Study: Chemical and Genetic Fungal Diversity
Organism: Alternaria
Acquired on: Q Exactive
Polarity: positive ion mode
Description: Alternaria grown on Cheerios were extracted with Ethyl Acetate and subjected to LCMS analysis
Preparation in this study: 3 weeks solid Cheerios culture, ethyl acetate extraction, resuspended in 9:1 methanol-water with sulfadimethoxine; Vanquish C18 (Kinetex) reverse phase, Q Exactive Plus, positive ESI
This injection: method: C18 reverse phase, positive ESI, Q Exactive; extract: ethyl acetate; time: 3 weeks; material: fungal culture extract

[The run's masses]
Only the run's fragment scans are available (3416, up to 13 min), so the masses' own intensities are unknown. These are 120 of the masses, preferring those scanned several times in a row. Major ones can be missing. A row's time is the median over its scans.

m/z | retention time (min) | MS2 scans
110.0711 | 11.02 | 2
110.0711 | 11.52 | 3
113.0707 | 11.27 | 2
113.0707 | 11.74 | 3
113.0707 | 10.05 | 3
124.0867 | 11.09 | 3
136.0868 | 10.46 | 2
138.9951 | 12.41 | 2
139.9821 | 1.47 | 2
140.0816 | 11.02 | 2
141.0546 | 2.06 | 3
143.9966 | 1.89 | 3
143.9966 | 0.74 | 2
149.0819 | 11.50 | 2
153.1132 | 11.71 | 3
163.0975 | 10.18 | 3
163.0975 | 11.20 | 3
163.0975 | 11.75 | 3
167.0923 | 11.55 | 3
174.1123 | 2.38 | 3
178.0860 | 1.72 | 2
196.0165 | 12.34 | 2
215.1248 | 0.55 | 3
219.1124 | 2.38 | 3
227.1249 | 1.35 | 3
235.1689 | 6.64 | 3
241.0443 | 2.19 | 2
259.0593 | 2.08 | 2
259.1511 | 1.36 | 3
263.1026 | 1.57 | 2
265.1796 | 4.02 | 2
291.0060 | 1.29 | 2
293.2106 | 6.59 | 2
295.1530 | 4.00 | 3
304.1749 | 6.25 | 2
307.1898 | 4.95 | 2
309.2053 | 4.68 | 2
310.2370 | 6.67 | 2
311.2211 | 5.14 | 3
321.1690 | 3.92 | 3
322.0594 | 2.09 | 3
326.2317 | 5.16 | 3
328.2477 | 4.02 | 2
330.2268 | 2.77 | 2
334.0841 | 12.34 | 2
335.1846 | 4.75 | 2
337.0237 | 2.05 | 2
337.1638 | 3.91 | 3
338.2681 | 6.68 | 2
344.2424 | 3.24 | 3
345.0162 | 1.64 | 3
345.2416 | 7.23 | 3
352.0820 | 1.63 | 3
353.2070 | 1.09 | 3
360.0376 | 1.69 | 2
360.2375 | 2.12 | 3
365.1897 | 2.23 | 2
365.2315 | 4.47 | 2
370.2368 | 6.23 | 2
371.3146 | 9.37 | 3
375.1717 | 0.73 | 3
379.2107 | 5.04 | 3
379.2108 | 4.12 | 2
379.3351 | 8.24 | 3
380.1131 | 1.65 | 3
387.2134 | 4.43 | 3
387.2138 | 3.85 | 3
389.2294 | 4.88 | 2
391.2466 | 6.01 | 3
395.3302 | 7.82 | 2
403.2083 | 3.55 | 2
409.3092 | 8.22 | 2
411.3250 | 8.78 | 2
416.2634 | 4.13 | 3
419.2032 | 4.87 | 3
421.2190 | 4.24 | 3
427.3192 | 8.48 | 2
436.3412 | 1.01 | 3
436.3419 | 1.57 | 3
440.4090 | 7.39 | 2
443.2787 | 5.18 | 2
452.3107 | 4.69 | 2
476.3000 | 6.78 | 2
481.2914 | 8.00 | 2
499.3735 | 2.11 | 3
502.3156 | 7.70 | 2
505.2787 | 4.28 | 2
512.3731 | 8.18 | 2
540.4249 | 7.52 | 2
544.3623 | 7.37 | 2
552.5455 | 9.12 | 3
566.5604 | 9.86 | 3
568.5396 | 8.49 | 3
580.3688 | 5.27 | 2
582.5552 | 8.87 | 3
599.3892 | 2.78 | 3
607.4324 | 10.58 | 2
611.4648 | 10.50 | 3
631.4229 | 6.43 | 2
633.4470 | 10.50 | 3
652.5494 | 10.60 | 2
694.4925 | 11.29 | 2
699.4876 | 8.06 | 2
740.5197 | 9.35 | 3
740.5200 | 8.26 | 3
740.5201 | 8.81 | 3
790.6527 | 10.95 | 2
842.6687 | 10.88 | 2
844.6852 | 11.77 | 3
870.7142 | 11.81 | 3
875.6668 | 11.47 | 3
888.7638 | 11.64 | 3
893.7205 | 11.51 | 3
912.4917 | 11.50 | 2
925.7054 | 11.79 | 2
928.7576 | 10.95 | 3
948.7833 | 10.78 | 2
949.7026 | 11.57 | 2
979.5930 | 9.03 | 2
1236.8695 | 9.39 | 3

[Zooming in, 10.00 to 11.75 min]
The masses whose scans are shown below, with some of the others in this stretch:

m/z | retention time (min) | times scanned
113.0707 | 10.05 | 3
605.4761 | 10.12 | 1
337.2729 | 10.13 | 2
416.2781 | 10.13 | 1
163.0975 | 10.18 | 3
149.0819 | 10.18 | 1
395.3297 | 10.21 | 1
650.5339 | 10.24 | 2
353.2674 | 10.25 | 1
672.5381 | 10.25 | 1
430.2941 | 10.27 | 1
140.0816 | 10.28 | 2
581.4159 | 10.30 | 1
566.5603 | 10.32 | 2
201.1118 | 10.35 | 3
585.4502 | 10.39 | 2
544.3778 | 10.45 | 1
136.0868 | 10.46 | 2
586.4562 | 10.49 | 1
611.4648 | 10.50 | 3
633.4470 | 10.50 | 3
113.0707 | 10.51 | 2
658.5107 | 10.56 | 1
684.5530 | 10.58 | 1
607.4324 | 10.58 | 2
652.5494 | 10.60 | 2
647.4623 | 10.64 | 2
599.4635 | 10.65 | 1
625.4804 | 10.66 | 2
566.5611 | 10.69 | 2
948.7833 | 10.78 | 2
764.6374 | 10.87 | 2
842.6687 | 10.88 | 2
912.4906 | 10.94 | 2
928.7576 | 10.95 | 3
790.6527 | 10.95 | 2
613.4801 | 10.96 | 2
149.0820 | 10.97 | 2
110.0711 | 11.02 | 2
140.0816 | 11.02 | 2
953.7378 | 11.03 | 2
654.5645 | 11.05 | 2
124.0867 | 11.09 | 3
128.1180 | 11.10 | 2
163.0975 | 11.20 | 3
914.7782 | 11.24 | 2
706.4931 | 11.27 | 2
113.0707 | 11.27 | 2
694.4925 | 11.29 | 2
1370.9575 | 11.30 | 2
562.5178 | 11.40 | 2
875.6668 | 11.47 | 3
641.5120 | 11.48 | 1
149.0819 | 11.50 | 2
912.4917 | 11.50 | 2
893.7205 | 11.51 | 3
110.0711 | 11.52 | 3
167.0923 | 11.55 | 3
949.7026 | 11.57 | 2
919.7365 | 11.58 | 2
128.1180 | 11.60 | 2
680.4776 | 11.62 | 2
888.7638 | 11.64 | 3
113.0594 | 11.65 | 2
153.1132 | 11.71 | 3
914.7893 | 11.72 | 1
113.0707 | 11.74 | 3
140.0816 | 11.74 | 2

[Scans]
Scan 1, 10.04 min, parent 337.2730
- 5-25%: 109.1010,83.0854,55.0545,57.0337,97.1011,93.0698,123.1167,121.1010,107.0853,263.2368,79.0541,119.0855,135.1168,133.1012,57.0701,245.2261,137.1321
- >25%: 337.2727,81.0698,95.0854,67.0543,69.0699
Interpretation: The ion is C21H37O3+.
Peaks: 337.2727: precursor; 263.2368: C18H31O+; 245.2261: C18H29+; 137.1321: C10H17+; 135.1168: C10H15+; 133.1012: C10H13+; 123.1167: C9H15+; 119.0855: C9H11+; 109.1010: C8H13+; 107.0853: C8H11+; 97.1011: C7H13+; 95.0854: C7H11+; 93.0698: C7H9+; 83.0854: C6H11+; 81.0698: C6H9+; 79.0541: C6H7+; 69.0699: C5H9+; 67.0543: C5H7+; 57.0701: C4H9+; 57.0337: C3H5O+; 55.0545: C4H7+

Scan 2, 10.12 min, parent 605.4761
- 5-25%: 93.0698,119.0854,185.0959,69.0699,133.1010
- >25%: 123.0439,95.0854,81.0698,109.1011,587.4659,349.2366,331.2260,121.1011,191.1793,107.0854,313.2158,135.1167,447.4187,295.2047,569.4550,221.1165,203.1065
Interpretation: C37H65O6+; most likely C37H64O6 as [M+H]+. No structure assigned. Class: Prenol lipids.
Peaks: 587.4659: C37H63O5+; 569.4550: C37H61O4+; 447.4187: C30H55O2+; 349.2366: C21H33O4+; 331.2260: C21H31O3+; 313.2158: C21H29O2+; 295.2047: C21H27O+; 221.1165: C13H17O3+; 203.1065: C13H15O2+; 191.1793: C14H23+; 185.0959: C13H13O+; 135.1167: C10H15+; 133.1010: C10H13+; 123.0439: C7H7O2+; 119.0854: C9H11+; 109.1011: C8H13+; 107.0854: C8H11+; 95.0854: C7H11+; 93.0698: C7H9+; 81.0698: C6H9+; 69.0699: C5H9+

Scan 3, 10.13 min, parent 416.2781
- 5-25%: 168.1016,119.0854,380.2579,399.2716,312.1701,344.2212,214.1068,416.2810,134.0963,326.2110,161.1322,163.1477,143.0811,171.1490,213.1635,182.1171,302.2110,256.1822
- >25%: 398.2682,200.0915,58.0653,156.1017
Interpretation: C25H38NO4+; most likely C25H37NO4 as [M+H]+. No structure assigned.
Possible structures for C25H37NO4 [M+H]+ (probability): CC1CC(C)C2C(C=CC(C3(C)OC3C)C2C(=O)C2=C(O)C(C(C)C)N(C)C2=O)C1 (0.27); other (0.73)
Peaks: 416.2810: precursor; 398.2682: C25H36NO3+; 380.2579: C25H34NO2+; 344.2212: C21H30NO3+; 326.2110: C21H28NO2+; 302.2110: C19H28NO2+; 214.1068: C10H16NO4+; 213.1635: C16H21+; 200.0915: C9H14NO4+; 182.1171: C10H16NO2+; 168.1016: C9H14NO2+; 163.1477: C12H19+; 161.1322: C12H17+; 156.1017: C8H14NO2+; 134.0963: C9H12N+; 119.0854: C9H11+; 58.0653: C3H8N+

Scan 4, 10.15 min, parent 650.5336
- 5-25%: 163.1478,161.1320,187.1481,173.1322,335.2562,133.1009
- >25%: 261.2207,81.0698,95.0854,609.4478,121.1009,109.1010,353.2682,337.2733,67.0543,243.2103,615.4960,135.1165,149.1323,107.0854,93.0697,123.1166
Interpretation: The ion is C39H72NO6+. Class: Glycerolipids.
Peaks: 615.4960: C39H67O5+; 353.2682: C21H37O4+; 337.2733: C21H37O3+; 261.2207: C18H29O+; 243.2103: C18H27+; 187.1481: C14H19+; 173.1322: C13H17+; 163.1478: C12H19+; 161.1320: C12H17+; 149.1323: C11H17+; 135.1165: C10H15+; 133.1009: C10H13+; 123.1166: C9H15+; 109.1010: C8H13+; 107.0854: C8H11+; 95.0854: C7H11+; 93.0697: C7H9+; 81.0698: C6H9+; 67.0543: C5H7+

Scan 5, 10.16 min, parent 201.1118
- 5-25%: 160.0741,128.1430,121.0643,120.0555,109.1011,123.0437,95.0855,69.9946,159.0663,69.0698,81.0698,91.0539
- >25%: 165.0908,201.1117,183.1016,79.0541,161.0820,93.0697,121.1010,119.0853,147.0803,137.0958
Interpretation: The ion is C10H17O4+.
Peaks: 201.1117: precursor; 183.1016: C10H15O3+; 165.0908: C10H13O2+; 147.0803: C10H11O+; 137.0958: C9H13O+; 123.0437: C7H7O2+; 121.0643: C8H9O+; 119.0853: C9H11+; 109.1011: C8H13+; 95.0855: C7H11+; 93.0697: C7H9+; 91.0539: C7H7+; 81.0698: C6H9+; 79.0541: C6H7+; 69.0698: C5H9+

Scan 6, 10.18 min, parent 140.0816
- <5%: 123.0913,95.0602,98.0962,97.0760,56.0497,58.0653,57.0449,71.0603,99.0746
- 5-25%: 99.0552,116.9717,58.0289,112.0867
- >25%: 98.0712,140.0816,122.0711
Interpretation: The ion is C6H10N3O+.
Peaks: 140.0816: precursor; 122.0711: C6H8N3+; 112.0867: C5H10N3+; 99.0552: C4H7N2O+; 98.0712: C4H8N3+; 97.0760: C5H9N2+; 95.0602: C5H7N2+; 58.0289: C2H4NO+

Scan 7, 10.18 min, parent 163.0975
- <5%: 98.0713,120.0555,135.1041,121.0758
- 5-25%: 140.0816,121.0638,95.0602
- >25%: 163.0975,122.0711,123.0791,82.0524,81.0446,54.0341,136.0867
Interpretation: The ion is C8H11N4+.
Peaks: 163.0975: precursor; 136.0867: C7H10N3+; 123.0791: C6H9N3+•; 122.0711: C6H8N3+; 121.0638: C6H7N3+•; 98.0713: C4H8N3+; 95.0602: C5H7N2+; 81.0446: C4H5N2+; 54.0341: C3H4N+

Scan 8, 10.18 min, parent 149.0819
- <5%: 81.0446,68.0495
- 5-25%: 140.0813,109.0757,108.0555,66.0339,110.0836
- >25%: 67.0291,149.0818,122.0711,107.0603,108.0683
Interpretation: The ion is C7H9N4+.
Peaks: 149.0818: precursor; 122.0711: C6H8N3+; 109.0757: C6H9N2+; 108.0683: C6H8N2+•; 108.0555: C5H6N3+; 107.0603: C6H7N2+; 67.0291: C3H3N2+; 66.0339: C4H4N+

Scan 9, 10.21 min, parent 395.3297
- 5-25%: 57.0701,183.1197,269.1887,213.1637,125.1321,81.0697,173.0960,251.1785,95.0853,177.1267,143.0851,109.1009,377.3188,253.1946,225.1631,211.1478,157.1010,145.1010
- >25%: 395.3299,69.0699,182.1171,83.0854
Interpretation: The ion is C28H43O+.
Possible structures for C28H42O [M+H]+ (probability): CC(C)C(C)C=CC(C)C1CC=C2C3=C(CCC21C)C1(C)CCC(O)CC1=CC3 (0.31); other (0.69)
Peaks: 395.3299: precursor; 377.3188: C28H41+; 269.1887: C19H25O+; 253.1946: C19H25+; 251.1785: C19H23+; 225.1631: C17H21+; 213.1637: C16H21+; 211.1478: C16H19+; 177.1267: C12H17O+; 173.0960: C12H13O+; 157.1010: C12H13+; 145.1010: C11H13+; 143.0851: C11H11+; 125.1321: C9H17+; 109.1009: C8H13+; 95.0853: C7H11+; 83.0854: C6H11+; 81.0697: C6H9+; 69.0699: C5H9+; 57.0701: C4H9+

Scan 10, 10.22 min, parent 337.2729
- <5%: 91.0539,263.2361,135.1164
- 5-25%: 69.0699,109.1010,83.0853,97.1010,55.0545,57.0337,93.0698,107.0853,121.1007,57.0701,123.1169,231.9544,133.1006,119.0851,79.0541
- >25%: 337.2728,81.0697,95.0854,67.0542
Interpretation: The ion is C21H37O3+. May be an in-source fragment.
Peaks: 337.2728: precursor; 263.2361: C18H31O+; 135.1164: C10H15+; 133.1006: C10H13+; 123.1169: C9H15+; 119.0851: C9H11+; 109.1010: C8H13+; 107.0853: C8H11+; 97.1010: C7H13+; 95.0854: C7H11+; 93.0698: C7H9+; 91.0539: C7H7+; 83.0853: C6H11+; 81.0697: C6H9+; 79.0541: C6H7+; 69.0699: C5H9+; 67.0542: C5H7+; 57.0701: C4H9+; 57.0337: C3H5O+; 55.0545: C4H7+

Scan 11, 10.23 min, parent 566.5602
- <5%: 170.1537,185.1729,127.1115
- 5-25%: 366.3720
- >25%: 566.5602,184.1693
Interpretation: C35H72N3O2+; most likely C35H71N3O2 as [M+H]+. No structure assigned. Class: Fatty Acyls.
Possible structures for C35H71N3O2 [M+H]+ (probability): CCCCCCCCCCCCCCCCCCCC(=O)NCCCCNCCCNC(=O)CCCCCCC (in silico) (0.14); other (0.86)
Peaks: 566.5602: precursor; 366.3720: C24H48NO+; 184.1693: C11H22NO+; 170.1537: C10H20NO+

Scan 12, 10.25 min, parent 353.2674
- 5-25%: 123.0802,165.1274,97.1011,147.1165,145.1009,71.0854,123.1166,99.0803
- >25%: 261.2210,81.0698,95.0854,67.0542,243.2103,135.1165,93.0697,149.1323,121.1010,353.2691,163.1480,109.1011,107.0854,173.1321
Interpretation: The ion is C21H37O4+. Class: Fatty Acyls.
Peaks: 353.2691: precursor; 261.2210: C18H29O+; 243.2103: C18H27+; 173.1321: C13H17+; 165.1274: C11H17O+; 163.1480: C12H19+; 149.1323: C11H17+; 147.1165: C11H15+; 145.1009: C11H13+; 135.1165: C10H15+; 123.1166: C9H15+; 123.0802: C8H11O+; 109.1011: C8H13+; 107.0854: C8H11+; 99.0803: C6H11O+; 97.1011: C7H13+; 95.0854: C7H11+; 93.0697: C7H9+; 81.0698: C6H9+; 71.0854: C5H11+; 67.0542: C5H7+

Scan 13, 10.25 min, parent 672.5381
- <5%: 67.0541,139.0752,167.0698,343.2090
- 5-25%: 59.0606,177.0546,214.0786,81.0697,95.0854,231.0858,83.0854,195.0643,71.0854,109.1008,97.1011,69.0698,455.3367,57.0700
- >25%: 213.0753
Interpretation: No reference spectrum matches. No formula scored well. By mass alone: 109.1008 C8H13+, 97.1011 C7H13+, 95.0854 C7H11+, 83.0854 C6H11+, 81.0697 C6H9+, 71.0854 C5H11+, 69.0698 C5H9+, 59.0606 C2H7N2+, 57.0700 C4H9+.

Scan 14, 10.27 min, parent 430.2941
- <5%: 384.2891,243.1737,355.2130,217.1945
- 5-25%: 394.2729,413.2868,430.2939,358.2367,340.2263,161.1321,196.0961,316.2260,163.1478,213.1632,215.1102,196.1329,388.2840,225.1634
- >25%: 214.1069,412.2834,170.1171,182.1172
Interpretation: [M+H]+ of C26H39NO4; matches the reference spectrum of CCC(C)c1c(O)c(C(=O)C2C3C(C)CC(C)CC3C=CC2C2(C)OC2C)c(O)n1C.
Peaks: 430.2939: precursor; 412.2834: C26H38NO3+; 394.2729: C26H36NO2+; 388.2840: C24H38NO3+; 384.2891: C25H38NO2+; 358.2367: C22H32NO3+; 340.2263: C22H30NO2+; 316.2260: C20H30NO2+; 243.1737: C17H23O+; 225.1634: C17H21+; 217.1945: C16H25+; 214.1069: C10H16NO4+; 213.1632: C16H21+; 196.1329: C11H18NO2+; 196.0961: C10H14NO3+; 182.1172: C10H16NO2+; 170.1171: C9H16NO2+; 163.1478: C12H19+; 161.1321: C12H17+

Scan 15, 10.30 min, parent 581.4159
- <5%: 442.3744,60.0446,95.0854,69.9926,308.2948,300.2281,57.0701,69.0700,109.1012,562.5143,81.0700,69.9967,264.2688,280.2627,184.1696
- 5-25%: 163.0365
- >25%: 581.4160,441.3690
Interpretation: The ion is C35H58NaO5+. This ion alone may not settle the call.
Peaks: 581.4160: precursor; 441.3690: C28H50NaO2+; 163.0365: C7H8NaO3+; 109.1012: C8H13+; 95.0854: C7H11+; 69.0700: C5H9+; 57.0701: C4H9+

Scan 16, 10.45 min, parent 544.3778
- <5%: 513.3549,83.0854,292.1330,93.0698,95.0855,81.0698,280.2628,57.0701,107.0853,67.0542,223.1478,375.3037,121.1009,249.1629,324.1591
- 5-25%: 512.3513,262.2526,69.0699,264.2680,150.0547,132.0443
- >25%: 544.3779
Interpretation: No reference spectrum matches. Formula candidates: C36H50NO3+, score 0.75. Assuming C36H50NO3+: fragments: 512.3513 C35H46NO2+, 375.3037 C28H39+, 324.1591 C20H22NO3+, 292.1330 C19H18NO2+, 280.2628 C18H34NO+, 264.2680 C18H34N+, 262.2526 C18H32N+, 249.1629 C19H21+, 223.1478 C17H19+, 150.0547 C8H8NO2+, 132.0443 C8H6NO+, 107.0853 C8H11+, 95.0855 C7H11+, 93.0698 C7H9+, 83.0854 C6H11+, 81.0698 C6H9+, 69.0699 C5H9+, 67.0542 C5H7+, 57.0701 C4H9+. Precursor loses CH4O to 512.3513.

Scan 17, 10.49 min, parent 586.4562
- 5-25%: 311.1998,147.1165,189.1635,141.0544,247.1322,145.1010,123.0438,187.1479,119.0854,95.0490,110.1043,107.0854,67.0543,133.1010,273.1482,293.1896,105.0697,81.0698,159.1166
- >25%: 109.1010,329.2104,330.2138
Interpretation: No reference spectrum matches. Formula candidates: C35H60N3O4+, score 0.39. By mass alone: 159.1166 C12H15+, 147.1165 C11H15+, 145.1010 C11H13+, 141.0544 C7H9O3+, 133.1010 C10H13+, 123.0438 C7H7O2+, 119.0854 C9H11+, 109.1010 C8H13+, 107.0854 C8H11+, 105.0697 C8H9+, 95.0490 C6H7O+, 81.0698 C6H9+, 67.0543 C5H7+.

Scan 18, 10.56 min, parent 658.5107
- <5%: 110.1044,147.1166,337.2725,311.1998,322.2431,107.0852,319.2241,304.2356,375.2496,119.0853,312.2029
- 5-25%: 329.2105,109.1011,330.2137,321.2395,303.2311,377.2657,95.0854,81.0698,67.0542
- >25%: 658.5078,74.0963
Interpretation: Best ion formula, uncertain: C39H70NaO6+. What was isolated is the M+1 isotope of that ion.

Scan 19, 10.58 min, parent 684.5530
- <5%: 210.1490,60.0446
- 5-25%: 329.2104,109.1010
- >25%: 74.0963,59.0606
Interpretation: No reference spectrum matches. No formula scored well. By mass alone: 109.1010 C8H13+, 74.0963 C4H12N+, 59.0606 C2H7N2+.

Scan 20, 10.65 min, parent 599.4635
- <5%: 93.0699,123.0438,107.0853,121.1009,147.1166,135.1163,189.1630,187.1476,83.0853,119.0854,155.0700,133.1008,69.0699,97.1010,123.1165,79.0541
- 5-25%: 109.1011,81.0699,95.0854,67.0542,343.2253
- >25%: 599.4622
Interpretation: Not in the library, but it fragments like DG 36:6 offset by -14.0157 = -CH2. That gives C38H62O5 ([M+H]+). The scaffold is a hypothesis.
Peaks: 599.4622: precursor; 189.1630: C14H21+; 187.1476: C14H19+; 147.1166: C11H15+; 135.1163: C10H15+; 133.1008: C10H13+; 123.1165: C9H15+; 119.0854: C9H11+; 109.1011: C8H13+; 107.0853: C8H11+; 97.1010: C7H13+; 95.0854: C7H11+; 93.0699: C7H9+; 83.0853: C6H11+; 81.0699: C6H9+; 79.0541: C6H7+; 69.0699: C5H9+; 67.0542: C5H7+

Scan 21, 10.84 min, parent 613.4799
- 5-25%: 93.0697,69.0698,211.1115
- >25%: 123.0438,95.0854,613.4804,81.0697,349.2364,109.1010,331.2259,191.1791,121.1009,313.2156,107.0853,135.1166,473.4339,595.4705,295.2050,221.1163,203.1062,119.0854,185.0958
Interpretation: The ion is C37H66NaO5+. This ion alone may not settle the call.
Peaks: 613.4804: precursor; 595.4705: C37H64NaO4+; 349.2364: C21H33O4+; 331.2259: C21H31O3+; 313.2156: C21H29O2+; 295.2050: C21H27O+; 221.1163: C13H17O3+; 211.1115: C15H15O+; 203.1062: C13H15O2+; 191.1791: C14H23+; 185.0958: C13H13O+; 135.1166: C10H15+; 123.0438: C7H7O2+; 119.0854: C9H11+; 109.1010: C8H13+; 107.0853: C8H11+; 95.0854: C7H11+; 93.0697: C7H9+; 81.0697: C6H9+; 69.0698: C5H9+

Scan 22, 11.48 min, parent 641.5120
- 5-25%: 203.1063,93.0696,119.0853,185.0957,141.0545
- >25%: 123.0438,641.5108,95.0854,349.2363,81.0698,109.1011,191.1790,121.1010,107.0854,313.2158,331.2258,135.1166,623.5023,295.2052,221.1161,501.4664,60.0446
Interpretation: Formula only (level 4): C41H68O5, [M+H]+.
Peaks: 641.5108: precursor; 623.5023: C41H67O4+; 501.4664: C34H61O2+; 349.2363: C21H33O4+; 331.2258: C21H31O3+; 313.2158: C21H29O2+; 295.2052: C21H27O+; 221.1161: C13H17O3+; 203.1063: C13H15O2+; 191.1790: C14H23+; 185.0957: C13H13O+; 141.0545: C7H9O3+; 135.1166: C10H15+; 123.0438: C7H7O2+; 119.0853: C9H11+; 109.1011: C8H13+; 107.0854: C8H11+; 95.0854: C7H11+; 93.0696: C7H9+; 81.0698: C6H9+

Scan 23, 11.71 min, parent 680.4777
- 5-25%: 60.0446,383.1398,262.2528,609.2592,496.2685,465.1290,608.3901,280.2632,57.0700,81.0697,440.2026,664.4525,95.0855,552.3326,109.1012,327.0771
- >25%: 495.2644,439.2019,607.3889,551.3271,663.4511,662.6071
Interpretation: The ion is C42H67NO4P+. Class: Organic phosphoric acids and derivatives.
Peaks: 663.4511: C42H64O4P+; 607.3889: C38H56O4P+; 551.3271: C34H48O4P+; 495.2644: C30H40O4P+; 439.2019: C26H32O4P+; 383.1398: C22H24O4P+; 327.0771: C18H16O4P+; 280.2632: C18H34NO+; 262.2528: C18H32N+; 109.1012: C8H13+; 95.0855: C7H11+; 81.0697: C6H9+; 57.0700: C4H9+

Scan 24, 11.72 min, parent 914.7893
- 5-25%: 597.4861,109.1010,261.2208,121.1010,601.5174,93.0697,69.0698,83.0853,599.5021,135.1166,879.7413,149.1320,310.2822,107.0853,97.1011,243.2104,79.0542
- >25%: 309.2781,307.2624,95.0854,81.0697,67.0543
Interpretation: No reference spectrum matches. No formula scored well. By mass alone: 149.1320 C11H17+, 135.1166 C10H15+, 109.1010 C8H13+, 107.0853 C8H11+, 97.1011 C7H13+, 95.0854 C7H11+, 93.0697 C7H9+, 83.0853 C6H11+, 81.0697 C6H9+, 79.0542 C6H7+, 69.0698 C5H9+, 67.0543 C5H7+.

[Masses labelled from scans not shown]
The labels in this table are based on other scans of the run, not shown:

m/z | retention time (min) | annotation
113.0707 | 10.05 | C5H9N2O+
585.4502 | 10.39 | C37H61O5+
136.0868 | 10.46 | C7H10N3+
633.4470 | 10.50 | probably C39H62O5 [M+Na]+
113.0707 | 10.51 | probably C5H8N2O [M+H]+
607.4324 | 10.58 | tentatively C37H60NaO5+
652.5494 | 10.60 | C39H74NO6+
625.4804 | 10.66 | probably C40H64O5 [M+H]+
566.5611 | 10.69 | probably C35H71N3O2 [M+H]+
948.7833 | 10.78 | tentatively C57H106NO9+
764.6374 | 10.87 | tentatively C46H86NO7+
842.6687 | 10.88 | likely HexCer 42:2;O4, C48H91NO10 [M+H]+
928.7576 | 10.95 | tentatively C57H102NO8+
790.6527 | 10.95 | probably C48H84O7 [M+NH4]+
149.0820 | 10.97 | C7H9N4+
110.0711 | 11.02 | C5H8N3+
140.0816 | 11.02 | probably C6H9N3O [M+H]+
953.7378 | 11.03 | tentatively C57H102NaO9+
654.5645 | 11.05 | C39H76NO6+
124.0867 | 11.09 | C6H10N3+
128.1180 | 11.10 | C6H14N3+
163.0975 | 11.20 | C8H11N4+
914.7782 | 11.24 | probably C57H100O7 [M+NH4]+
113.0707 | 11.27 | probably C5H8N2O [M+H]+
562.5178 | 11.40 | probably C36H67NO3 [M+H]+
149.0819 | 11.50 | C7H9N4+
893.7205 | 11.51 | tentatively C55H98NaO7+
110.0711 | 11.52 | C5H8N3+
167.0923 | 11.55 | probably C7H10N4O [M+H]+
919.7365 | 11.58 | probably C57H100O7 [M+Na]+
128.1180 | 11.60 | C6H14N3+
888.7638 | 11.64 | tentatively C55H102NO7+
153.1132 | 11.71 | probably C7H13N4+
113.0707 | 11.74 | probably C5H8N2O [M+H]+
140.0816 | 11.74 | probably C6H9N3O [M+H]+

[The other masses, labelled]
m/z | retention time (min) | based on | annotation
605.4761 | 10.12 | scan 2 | probably C37H64O6 [M+H]+
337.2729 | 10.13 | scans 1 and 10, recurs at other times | C21H37O3+ (perhaps background, or a peak's tail)
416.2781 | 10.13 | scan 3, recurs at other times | probably C25H37NO4 [M+H]+ (perhaps background, or a peak's tail)
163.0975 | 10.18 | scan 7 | C8H11N4+
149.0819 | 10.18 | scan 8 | C7H9N4+
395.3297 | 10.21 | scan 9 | C28H43O+
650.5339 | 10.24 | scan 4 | C39H72NO6+
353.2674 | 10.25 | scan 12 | C21H37O4+
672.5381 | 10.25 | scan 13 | unknown
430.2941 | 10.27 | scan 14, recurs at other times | putatively CCC(C)c1c(O)c(C(=O)C2C3C(C)CC(C)CC3C=CC2C2(C)OC2C)c(O)n1C, C26H39NO4 [M+H]+ (perhaps background, or a peak's tail)
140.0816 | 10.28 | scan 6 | C6H10N3O+
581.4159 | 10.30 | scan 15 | probably C35H58NaO5+
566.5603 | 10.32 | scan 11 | probably C35H71N3O2 [M+H]+
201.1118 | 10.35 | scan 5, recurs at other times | C10H17O4+ (perhaps background, or a peak's tail)
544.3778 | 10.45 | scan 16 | unknown
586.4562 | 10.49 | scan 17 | unknown
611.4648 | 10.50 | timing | probably [M+H]+ of the molecule that gives 633.4470 (C39H62O5)
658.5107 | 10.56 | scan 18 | perhaps an isotope peak of C39H70NaO6+
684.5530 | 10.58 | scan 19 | unknown
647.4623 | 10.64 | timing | probably [M+Na]+ of the molecule that gives 625.4804 (C40H64O5)
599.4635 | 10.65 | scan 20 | probably C38H62O5 [M+H]+
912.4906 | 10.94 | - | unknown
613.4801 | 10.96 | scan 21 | probably C37H66NaO5+
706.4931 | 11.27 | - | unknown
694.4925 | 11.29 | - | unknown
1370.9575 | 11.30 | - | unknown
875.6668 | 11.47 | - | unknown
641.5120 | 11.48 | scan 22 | probably C41H68O5 [M+H]+
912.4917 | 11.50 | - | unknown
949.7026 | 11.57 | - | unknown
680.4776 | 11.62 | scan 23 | C42H67NO4P+
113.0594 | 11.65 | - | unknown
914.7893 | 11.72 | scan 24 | unknown

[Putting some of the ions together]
- At 10.50 min, 2 masses probably come from one molecule, C39H62O5: 633.4470 [M+Na]+ and 611.4648 [M+H]+.
- At 10.66 min, 2 masses probably come from one molecule, C40H64O5: 625.4804 [M+H]+ and 647.4623 [M+Na]+.